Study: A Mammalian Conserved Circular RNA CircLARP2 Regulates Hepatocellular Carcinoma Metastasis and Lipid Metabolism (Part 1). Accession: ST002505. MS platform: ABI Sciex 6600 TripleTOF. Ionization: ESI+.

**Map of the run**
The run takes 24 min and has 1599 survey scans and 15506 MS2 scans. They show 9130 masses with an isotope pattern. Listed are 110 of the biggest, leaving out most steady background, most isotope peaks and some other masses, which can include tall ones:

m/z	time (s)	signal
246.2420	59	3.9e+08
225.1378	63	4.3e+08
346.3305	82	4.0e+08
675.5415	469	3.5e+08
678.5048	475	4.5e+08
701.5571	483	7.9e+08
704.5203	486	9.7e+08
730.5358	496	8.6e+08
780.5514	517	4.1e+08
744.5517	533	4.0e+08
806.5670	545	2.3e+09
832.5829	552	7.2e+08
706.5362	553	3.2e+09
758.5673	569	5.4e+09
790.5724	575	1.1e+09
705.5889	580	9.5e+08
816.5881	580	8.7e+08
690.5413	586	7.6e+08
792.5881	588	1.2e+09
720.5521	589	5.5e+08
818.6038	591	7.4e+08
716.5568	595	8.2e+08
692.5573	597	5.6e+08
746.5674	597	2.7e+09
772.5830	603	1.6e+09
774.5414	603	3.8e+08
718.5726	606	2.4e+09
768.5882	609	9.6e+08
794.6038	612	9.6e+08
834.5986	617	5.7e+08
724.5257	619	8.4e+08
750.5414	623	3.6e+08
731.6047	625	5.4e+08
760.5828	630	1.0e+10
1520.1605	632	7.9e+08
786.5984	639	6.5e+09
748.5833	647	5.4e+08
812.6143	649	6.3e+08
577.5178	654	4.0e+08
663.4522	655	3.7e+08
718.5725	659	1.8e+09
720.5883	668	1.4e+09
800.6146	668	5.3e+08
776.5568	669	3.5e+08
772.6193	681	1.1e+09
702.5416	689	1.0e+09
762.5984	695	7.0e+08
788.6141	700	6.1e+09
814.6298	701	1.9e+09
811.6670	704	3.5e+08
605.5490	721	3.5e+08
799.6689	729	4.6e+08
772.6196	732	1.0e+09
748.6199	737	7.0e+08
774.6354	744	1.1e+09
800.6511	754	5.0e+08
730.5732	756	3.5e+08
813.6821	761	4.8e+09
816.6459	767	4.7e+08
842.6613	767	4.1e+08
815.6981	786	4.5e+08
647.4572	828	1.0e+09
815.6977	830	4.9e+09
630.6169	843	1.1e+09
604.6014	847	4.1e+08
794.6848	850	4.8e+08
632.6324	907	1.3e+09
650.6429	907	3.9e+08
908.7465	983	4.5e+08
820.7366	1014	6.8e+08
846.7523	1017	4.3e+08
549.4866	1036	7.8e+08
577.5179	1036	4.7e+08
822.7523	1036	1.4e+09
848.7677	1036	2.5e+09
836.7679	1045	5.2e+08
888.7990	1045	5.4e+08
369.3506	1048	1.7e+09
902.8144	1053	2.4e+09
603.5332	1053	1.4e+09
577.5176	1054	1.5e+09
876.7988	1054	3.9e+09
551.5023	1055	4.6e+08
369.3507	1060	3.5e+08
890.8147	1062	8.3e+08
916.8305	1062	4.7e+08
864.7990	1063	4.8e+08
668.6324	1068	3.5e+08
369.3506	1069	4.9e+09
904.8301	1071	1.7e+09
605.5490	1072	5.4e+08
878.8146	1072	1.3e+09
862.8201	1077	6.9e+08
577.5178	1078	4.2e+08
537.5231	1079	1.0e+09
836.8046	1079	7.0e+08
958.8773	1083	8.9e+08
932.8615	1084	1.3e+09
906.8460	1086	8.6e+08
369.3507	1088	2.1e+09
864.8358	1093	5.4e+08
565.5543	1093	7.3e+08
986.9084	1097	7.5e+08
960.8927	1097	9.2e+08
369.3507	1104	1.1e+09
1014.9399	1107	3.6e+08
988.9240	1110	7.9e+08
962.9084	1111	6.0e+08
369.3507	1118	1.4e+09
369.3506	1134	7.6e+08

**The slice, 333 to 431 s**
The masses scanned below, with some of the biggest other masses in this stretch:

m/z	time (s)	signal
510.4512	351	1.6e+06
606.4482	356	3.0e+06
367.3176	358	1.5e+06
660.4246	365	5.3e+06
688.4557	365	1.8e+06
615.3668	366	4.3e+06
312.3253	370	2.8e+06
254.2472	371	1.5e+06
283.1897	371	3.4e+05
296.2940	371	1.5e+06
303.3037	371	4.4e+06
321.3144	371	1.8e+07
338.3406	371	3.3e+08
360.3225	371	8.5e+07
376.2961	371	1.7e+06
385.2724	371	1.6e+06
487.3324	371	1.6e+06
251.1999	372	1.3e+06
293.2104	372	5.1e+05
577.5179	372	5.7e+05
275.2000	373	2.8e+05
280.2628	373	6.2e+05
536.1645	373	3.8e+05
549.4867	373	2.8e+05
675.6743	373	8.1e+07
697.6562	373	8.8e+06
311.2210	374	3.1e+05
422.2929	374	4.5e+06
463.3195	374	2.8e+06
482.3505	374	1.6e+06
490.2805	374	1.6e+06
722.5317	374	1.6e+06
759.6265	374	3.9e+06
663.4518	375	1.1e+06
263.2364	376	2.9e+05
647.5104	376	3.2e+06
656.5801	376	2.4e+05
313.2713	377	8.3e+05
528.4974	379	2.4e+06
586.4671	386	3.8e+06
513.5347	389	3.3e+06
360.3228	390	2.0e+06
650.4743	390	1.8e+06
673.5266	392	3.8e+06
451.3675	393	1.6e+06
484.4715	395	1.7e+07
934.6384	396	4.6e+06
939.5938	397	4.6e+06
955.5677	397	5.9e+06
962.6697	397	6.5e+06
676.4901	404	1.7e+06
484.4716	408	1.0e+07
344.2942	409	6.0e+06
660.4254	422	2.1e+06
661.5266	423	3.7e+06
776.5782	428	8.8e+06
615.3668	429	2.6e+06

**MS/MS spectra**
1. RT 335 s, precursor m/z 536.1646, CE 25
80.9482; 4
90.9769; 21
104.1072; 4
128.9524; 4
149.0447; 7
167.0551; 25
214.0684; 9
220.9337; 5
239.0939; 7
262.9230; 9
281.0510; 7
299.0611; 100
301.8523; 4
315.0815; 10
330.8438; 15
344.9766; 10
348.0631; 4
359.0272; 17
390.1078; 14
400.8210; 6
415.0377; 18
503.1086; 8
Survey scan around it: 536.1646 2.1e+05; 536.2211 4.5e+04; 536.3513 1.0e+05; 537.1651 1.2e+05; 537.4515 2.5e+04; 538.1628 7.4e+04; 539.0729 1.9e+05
Reads as siloxane background ion.

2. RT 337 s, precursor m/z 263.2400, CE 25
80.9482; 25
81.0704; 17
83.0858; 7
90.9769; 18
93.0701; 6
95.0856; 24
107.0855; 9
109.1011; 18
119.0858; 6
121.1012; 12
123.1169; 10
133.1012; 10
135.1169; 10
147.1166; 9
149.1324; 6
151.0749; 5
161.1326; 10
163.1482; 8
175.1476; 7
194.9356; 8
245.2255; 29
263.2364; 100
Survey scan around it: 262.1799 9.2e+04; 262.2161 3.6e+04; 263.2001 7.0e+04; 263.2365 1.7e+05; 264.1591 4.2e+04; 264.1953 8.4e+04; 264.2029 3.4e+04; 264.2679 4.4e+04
Unassigned.

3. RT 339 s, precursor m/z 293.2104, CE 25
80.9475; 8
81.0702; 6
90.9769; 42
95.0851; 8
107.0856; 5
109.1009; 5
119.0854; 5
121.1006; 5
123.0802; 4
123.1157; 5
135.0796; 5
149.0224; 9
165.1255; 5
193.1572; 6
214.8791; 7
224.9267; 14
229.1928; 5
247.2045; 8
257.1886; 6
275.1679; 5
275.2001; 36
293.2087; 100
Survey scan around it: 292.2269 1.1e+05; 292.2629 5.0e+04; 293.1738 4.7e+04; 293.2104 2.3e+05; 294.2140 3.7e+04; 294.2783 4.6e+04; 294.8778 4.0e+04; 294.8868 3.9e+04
Neutral losses: H2O to 275.2001. By mass alone: 123.0802 C8H11O+, 119.0854 C9H11+, 109.1009 C8H13+, 107.0856 C8H11+, 95.0851 C7H11+, 81.0702 C6H9+.

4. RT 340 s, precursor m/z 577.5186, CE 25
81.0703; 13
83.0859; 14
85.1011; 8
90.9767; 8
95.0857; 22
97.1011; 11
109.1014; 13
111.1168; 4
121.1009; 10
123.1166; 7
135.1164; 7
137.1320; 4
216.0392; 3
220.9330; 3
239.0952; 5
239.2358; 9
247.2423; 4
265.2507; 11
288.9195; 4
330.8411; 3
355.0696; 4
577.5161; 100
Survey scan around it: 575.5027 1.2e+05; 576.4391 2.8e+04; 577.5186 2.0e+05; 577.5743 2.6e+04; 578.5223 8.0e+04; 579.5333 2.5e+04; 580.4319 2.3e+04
Composition C37H69O4+; not identified further. Class: Glycerolipids.
Fragment ions: 81.0703 C6H9+ | 83.0859 C6H11+ | 85.1011 C6H13+ | 95.0857 C7H11+ | 97.1011 C7H13+ | 109.1014 C8H13+ | 111.1168 C8H15+ | 121.1009 C9H13+ | 123.1166 C9H15+ | 135.1164 C10H15+ | 137.1320 C10H17+ | 247.2423 C18H31+ | 577.5161 C37H69O4+ (precursor)

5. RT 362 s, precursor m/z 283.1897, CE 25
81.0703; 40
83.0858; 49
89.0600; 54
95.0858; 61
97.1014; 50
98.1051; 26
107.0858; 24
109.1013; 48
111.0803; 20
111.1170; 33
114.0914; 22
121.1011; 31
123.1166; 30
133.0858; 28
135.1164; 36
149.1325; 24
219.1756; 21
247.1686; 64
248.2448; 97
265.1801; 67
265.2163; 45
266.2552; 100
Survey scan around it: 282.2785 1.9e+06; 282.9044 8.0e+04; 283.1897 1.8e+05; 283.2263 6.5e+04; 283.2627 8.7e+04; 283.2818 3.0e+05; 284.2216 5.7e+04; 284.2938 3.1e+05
Ion formula probably C16H27O4+. The spectrum may be mixed.
Fragment ions: 81.0703 C6H9+ | 83.0858 C6H11+ | 95.0858 C7H11+ | 97.1014 C7H13+ | 107.0858 C8H11+ | 109.1013 C8H13+ | 111.0803 C7H11O+ | 111.1170 C8H15+ | 121.1011 C9H13+ | 123.1166 C9H15+ | 135.1164 C10H15+ | 149.1325 C11H17+ | 247.1686 C16H23O2+ | 265.1801 C16H25O3+

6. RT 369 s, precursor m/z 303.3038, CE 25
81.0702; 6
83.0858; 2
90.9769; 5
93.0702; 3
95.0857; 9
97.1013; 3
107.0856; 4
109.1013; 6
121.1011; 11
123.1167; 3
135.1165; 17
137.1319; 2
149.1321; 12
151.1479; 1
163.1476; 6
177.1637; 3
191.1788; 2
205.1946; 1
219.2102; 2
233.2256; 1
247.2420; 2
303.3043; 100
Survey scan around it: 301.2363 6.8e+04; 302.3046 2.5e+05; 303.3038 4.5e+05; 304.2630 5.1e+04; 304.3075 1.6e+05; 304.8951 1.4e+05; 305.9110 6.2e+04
Composition C22H39+; not identified further. May be an in-source fragment.
Fragment ions: 81.0702 C6H9+ | 83.0858 C6H11+ | 93.0702 C7H9+ | 95.0857 C7H11+ | 97.1013 C7H13+ | 107.0856 C8H11+ | 109.1013 C8H13+ | 121.1011 C9H13+ | 123.1167 C9H15+ | 135.1165 C10H15+ | 137.1319 C10H17+ | 149.1321 C11H17+ | 151.1479 C11H19+ | 163.1476 C12H19+ | 177.1637 C13H21+ | 191.1788 C14H23+ | 205.1946 C15H25+ | 219.2102 C16H27+ | 233.2256 C17H29+ | 247.2420 C18H31+ | 303.3043 C22H39+ (precursor)

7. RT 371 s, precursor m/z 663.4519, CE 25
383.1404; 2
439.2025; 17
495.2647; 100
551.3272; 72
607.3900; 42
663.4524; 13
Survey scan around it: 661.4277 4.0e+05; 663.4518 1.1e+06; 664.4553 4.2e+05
Level 2: Tris(2,4-di-tert-butylphenyl)phosphate | C42H63O4P | [M+H]+ | CC(C)(C)c1ccc(OP(=O)(Oc2ccc(C(C)(C)C)cc2C(C)(C)C)Oc2ccc(C(C)(C)C)cc2C(C)(C)C)c(C(C)(C)C)c1. Belongs to Organic acids and derivatives > Organic phosphoric acids and derivatives.
Fragment ions: 383.1404 C22H24O4P+ | 439.2025 C26H32O4P+ | 495.2647 C30H40O4P+ | 551.3272 C34H48O4P+ | 607.3900 C38H56O4P+ | 663.4524 C42H64O4P+ (precursor)

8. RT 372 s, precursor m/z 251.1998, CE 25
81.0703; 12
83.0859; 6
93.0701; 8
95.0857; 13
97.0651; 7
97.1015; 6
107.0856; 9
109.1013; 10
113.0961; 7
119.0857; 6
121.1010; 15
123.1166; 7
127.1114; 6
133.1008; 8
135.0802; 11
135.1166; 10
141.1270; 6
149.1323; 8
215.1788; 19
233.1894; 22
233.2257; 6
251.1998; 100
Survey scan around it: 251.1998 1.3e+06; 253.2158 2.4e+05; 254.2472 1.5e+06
Composition C16H27O2+; not identified further.
Fragment ions: 81.0703 C6H9+ | 83.0859 C6H11+ | 93.0701 C7H9+ | 95.0857 C7H11+ | 97.0651 C6H9O+ | 97.1015 C7H13+ | 107.0856 C8H11+ | 109.1013 C8H13+ | 113.0961 C7H13O+ | 119.0857 C9H11+ | 121.1010 C9H13+ | 123.1166 C9H15+ | 127.1114 C8H15O+ | 133.1008 C10H13+ | 135.0802 C9H11O+ | 135.1166 C10H15+ | 141.1270 C9H17O+ | 149.1323 C11H17+ | 215.1788 C16H23+ | 233.1894 C16H25O+ | 251.1998 C16H27O2+ (precursor)

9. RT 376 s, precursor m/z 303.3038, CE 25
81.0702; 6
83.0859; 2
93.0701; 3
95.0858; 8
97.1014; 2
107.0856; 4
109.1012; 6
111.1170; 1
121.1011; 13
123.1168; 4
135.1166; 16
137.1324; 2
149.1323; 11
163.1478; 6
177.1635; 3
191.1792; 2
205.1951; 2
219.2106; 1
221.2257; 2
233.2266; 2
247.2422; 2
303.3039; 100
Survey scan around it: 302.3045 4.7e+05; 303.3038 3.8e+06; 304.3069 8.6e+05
Composition C22H39+; not identified further. May be an in-source fragment.
Fragment ions: 81.0702 C6H9+ | 83.0859 C6H11+ | 93.0701 C7H9+ | 95.0858 C7H11+ | 97.1014 C7H13+ | 107.0856 C8H11+ | 109.1012 C8H13+ | 111.1170 C8H15+ | 121.1011 C9H13+ | 123.1168 C9H15+ | 135.1166 C10H15+ | 137.1324 C10H17+ | 149.1323 C11H17+ | 163.1478 C12H19+ | 177.1635 C13H21+ | 191.1792 C14H23+ | 205.1951 C15H25+ | 219.2106 C16H27+ | 221.2257 C16H29+ | 233.2266 C17H29+ | 247.2422 C18H31+ | 303.3039 C22H39+ (precursor)

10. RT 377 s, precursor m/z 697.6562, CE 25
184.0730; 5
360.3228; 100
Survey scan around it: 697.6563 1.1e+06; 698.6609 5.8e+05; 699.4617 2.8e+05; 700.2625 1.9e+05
Composition C44H86N2NaO2+; not identified further. Another ion of the same compound would help confirm this.
Fragment ions: 360.3228 C22H43NNaO+

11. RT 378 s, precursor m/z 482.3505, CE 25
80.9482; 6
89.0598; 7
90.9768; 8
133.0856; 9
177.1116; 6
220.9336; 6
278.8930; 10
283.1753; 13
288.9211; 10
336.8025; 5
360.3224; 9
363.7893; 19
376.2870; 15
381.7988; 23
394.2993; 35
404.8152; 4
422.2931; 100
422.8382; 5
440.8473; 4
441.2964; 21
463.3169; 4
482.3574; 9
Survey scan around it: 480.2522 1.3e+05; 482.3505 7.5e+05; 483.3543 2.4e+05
By mass alone: 133.0856 C6H13O3+, 89.0598 C4H9O2+.

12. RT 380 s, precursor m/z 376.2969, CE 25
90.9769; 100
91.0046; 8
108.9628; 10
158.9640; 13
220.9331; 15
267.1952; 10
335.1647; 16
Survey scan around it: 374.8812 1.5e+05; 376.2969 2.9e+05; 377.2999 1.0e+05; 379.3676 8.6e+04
Composition C22H43KNO+; not identified further. Another ion of the same compound would help confirm this. Much of the strong signal is not assigned to this ion.

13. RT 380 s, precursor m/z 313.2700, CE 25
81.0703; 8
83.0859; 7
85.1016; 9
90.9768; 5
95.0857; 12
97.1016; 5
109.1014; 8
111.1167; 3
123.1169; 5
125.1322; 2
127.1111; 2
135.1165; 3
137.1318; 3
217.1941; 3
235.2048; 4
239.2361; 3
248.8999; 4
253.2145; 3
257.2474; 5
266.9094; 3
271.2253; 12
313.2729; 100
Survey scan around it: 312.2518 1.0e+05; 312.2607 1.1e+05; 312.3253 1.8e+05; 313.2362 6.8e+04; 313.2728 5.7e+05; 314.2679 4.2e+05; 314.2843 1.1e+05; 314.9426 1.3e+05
By mass alone: 111.1167 C8H15+, 109.1014 C8H13+, 97.1016 C7H13+, 95.0857 C7H11+, 85.1016 C6H13+, 83.0859 C6H11+, 81.0703 C6H9+.

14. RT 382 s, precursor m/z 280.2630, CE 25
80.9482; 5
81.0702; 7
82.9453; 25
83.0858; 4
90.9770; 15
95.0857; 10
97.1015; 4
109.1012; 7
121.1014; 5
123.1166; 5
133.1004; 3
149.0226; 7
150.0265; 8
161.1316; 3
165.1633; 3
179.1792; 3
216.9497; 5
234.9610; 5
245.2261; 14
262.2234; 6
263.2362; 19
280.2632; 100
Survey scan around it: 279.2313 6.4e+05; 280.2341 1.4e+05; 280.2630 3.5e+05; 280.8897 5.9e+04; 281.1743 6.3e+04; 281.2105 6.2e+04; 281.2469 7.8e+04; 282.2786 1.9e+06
Composition C18H34NO+; not identified further. A better scan would help confirm this.
Fragment ions: 81.0702 C6H9+ | 83.0858 C6H11+ | 95.0857 C7H11+ | 97.1015 C7H13+ | 109.1012 C8H13+ | 121.1014 C9H13+ | 123.1166 C9H15+ | 133.1004 C10H13+ | 165.1633 C12H21+ | 179.1792 C13H23+ | 245.2261 C18H29+ | 263.2362 C18H31O+ | 280.2632 C18H34NO+ (precursor)

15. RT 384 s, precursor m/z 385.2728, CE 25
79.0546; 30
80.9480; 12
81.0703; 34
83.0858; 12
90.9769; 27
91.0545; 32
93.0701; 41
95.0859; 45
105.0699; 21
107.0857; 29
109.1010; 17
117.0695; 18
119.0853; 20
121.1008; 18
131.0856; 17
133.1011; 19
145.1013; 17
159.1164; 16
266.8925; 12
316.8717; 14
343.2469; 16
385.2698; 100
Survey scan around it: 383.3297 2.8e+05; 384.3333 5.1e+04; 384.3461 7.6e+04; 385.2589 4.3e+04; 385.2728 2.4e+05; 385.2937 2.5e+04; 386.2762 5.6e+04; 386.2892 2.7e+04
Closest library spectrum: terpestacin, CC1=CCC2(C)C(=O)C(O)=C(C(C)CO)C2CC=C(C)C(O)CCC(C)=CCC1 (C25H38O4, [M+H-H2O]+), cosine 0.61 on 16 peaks; too weak to name it. Formula candidates: C25H37O3+ 0.89. Under C25H37O3+: peaks explained: 159.1164 C12H15+, 145.1013 C11H13+, 133.1011 C10H13+, 131.0856 C10H11+, 121.1008 C9H13+, 119.0853 C9H11+, 117.0695 C9H9+, 109.1010 C8H13+, 107.0857 C8H11+, 105.0699 C8H9+, 95.0859 C7H11+, 93.0701 C7H9+, 91.0545 C7H7+, 83.0858 C6H11+, 81.0703 C6H9+, 79.0546 C6H7+.

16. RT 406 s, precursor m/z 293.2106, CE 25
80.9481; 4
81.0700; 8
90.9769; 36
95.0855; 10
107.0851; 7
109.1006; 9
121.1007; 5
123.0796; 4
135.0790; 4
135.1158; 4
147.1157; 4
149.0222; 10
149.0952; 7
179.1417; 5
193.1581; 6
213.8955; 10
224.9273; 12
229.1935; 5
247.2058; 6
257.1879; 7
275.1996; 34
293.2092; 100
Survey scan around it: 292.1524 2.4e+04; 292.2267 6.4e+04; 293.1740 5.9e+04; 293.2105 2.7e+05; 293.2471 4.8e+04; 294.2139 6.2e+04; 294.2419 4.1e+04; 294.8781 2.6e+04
Neutral losses: H2O to 275.1996, CH2O2 to 247.2058. By mass alone: 121.1007 C9H13+, 95.0855 C7H11+, 81.0700 C6H9+.

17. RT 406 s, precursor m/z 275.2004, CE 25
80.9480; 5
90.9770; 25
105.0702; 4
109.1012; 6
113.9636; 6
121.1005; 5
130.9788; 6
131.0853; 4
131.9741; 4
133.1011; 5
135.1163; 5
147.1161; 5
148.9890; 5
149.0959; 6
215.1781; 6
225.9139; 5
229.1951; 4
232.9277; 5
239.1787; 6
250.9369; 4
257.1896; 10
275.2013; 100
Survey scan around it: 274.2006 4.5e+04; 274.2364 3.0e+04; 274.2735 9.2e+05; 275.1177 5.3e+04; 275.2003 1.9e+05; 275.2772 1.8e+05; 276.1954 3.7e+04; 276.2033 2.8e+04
Composition C18H27O2+; not identified further. Another ion of the same compound would help confirm this. The spectrum may be mixed.

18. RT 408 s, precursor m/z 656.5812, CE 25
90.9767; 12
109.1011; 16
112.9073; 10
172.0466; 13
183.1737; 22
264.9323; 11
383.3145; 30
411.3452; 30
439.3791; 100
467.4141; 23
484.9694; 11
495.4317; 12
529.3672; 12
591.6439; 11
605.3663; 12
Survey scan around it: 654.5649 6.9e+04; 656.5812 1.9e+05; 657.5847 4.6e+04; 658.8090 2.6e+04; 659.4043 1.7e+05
Lipid: TG 36:0 (C39H74O6, [M+NH4]+).
Fragment ions: 109.1011 C8H13+ | 183.1737 C12H23O+ | 439.3791 C27H51O4+

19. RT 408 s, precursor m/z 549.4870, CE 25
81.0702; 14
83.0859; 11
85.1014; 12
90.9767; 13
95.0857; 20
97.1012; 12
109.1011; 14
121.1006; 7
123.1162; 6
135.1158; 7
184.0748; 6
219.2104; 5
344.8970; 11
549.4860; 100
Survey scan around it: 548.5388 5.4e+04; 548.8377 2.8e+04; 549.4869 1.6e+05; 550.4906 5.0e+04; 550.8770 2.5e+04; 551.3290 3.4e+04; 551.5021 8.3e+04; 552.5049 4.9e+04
Ion C35H65O4+, likely [M+H-H2O]+ of C35H66O5; structure open. Class: Glycerolipids.
Fragment ions: 81.0702 C6H9+ | 83.0859 C6H11+ | 85.1014 C6H13+ | 95.0857 C7H11+ | 97.1012 C7H13+ | 109.1011 C8H13+ | 121.1006 C9H13+ | 123.1162 C9H15+ | 219.2104 C16H27+ | 549.4860 C35H65O4+ (precursor)

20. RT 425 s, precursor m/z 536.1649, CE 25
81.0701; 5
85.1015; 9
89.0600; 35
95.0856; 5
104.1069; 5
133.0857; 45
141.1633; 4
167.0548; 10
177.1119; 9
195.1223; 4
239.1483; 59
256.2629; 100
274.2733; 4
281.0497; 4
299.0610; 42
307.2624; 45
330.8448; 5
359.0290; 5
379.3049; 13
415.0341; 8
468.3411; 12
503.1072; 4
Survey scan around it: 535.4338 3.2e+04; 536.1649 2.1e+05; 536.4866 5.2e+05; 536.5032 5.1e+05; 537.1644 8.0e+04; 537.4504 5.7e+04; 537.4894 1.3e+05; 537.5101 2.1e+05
Reads as siloxane background ion. A better scan would help confirm this. The spectrum may be mixed.

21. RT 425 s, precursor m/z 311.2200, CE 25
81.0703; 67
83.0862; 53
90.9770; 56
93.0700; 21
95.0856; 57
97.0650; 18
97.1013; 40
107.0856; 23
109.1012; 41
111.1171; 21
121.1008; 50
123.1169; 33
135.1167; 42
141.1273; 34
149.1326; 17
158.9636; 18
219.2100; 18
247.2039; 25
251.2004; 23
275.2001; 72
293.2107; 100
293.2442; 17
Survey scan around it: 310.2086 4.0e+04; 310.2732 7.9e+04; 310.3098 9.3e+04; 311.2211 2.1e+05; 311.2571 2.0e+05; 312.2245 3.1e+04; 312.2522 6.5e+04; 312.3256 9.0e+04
Composition C18H31O4+; not identified further.
Fragment ions: 81.0703 C6H9+ | 83.0862 C6H11+ | 93.0700 C7H9+ | 95.0856 C7H11+ | 97.0650 C6H9O+ | 97.1013 C7H13+ | 107.0856 C8H11+ | 109.1012 C8H13+ | 111.1171 C8H15+ | 121.1008 C9H13+ | 123.1169 C9H15+ | 135.1167 C10H15+ | 141.1273 C9H17O+ | 149.1326 C11H17+ | 219.2100 C16H27+ | 251.2004 C16H27O2+ | 275.2001 C18H27O2+ | 293.2107 C18H29O3+

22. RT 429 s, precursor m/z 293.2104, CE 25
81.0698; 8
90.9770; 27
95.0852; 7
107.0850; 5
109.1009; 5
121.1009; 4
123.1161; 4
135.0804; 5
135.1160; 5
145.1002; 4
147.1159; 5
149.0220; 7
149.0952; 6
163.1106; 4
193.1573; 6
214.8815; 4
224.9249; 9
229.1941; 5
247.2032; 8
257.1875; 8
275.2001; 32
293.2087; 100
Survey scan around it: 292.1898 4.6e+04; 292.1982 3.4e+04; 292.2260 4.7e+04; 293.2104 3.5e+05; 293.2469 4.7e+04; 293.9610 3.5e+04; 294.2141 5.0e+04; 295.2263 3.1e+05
Neutral losses: H2O to 275.2001, CH2O2 + H2O to 229.1941. By mass alone: 135.0804 C9H11O+, 121.1009 C9H13+, 109.1009 C8H13+, 95.0852 C7H11+, 81.0698 C6H9+.

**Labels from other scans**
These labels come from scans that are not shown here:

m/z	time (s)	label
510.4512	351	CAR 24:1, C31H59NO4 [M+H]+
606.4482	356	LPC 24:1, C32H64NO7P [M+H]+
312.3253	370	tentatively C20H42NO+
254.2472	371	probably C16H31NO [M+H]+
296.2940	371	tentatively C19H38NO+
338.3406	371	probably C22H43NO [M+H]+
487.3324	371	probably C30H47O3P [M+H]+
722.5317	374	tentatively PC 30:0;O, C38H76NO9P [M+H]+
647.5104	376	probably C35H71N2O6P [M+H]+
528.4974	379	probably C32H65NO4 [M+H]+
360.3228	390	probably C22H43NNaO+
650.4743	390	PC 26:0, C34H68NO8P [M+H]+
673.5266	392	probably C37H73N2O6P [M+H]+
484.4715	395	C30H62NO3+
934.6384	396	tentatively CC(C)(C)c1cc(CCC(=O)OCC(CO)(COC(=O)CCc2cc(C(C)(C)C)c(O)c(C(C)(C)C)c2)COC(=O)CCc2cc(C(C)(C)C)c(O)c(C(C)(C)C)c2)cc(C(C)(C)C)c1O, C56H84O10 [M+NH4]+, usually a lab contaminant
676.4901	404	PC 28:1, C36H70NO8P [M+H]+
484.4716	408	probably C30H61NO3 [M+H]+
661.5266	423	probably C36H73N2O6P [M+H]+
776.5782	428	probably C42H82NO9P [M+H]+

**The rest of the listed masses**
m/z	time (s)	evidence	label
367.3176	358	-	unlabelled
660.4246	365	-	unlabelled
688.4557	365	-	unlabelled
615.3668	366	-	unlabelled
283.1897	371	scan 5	tentatively C16H27O4+ (the spectrum may be mixed)
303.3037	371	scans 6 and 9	C22H39+
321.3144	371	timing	probably [M+H-NH3]+ of the molecule that gives 338.3406 (C22H43NO)
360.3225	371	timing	probably [M+Na]+ of the molecule that gives 338.3406 (C22H43NO)
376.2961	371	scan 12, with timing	probably [M+K]+ of the molecule that gives 338.3406 (C22H43NO)
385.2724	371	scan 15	unlabelled
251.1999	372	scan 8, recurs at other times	C16H27O2+ (perhaps background, or a peak's tail)
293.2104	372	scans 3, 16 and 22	unlabelled
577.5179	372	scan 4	C37H69O4+
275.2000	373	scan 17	probably C18H27O2+ (the spectrum may be mixed)
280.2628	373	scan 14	probably C18H34NO+
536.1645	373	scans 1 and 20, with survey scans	probably an isotope peak of 535.8241
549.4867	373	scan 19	probably C35H66O5 [M+H-H2O]+
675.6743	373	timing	probably [2M+H]+ of the molecule that gives 338.3406 (C22H43NO)
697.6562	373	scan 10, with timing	probably [2M+Na]+ of the molecule that gives 338.3406 (C22H43NO)
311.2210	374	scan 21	C18H31O4+
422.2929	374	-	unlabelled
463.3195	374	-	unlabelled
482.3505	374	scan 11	unlabelled
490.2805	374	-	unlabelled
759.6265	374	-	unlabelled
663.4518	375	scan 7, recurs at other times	putatively Tris(2,4-di-tert-butylphenyl)phosphate, C42H63O4P [M+H]+, usually a lab contaminant (perhaps background, or a peak's tail)
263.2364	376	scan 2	unlabelled
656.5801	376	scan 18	TG 36:0, C39H74O6 [M+NH4]+
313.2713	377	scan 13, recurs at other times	unlabelled (perhaps background, or a peak's tail)
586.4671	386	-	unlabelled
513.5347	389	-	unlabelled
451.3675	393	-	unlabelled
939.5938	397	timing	probably [M+Na]+ of the molecule that gives 934.6384 (C56H84O10), usually a lab contaminant
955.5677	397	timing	probably [M+K]+ of the molecule that gives 934.6384 (C56H84O10), usually a lab contaminant
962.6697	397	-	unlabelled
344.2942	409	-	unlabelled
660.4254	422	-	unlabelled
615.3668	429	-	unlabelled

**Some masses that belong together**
- At 371 s, 6 masses probably come from one molecule, C22H43NO: 338.3406 [M+H]+, 360.3225 [M+Na]+, 376.2961 [M+K]+, 675.6743 [2M+H]+, 697.6562 [2M+Na]+ and 321.3144 [M+H-NH3]+.
- At 396 s, 3 masses probably come from one molecule, tentatively CC(C)(C)c1cc(CCC(=O)OCC(CO)(COC(=O)CCc2cc(C(C)(C)C)c(O)c(C(C)(C)C)c2)COC(=O)CCc2cc(C(C)(C)C)c(O)c(C(C)(C)C)c2)cc(C(C)(C)C)c1O (C56H84O10), usually a lab contaminant: 934.6384 [M+NH4]+, 939.5938 [M+Na]+ and 955.5677 [M+K]+.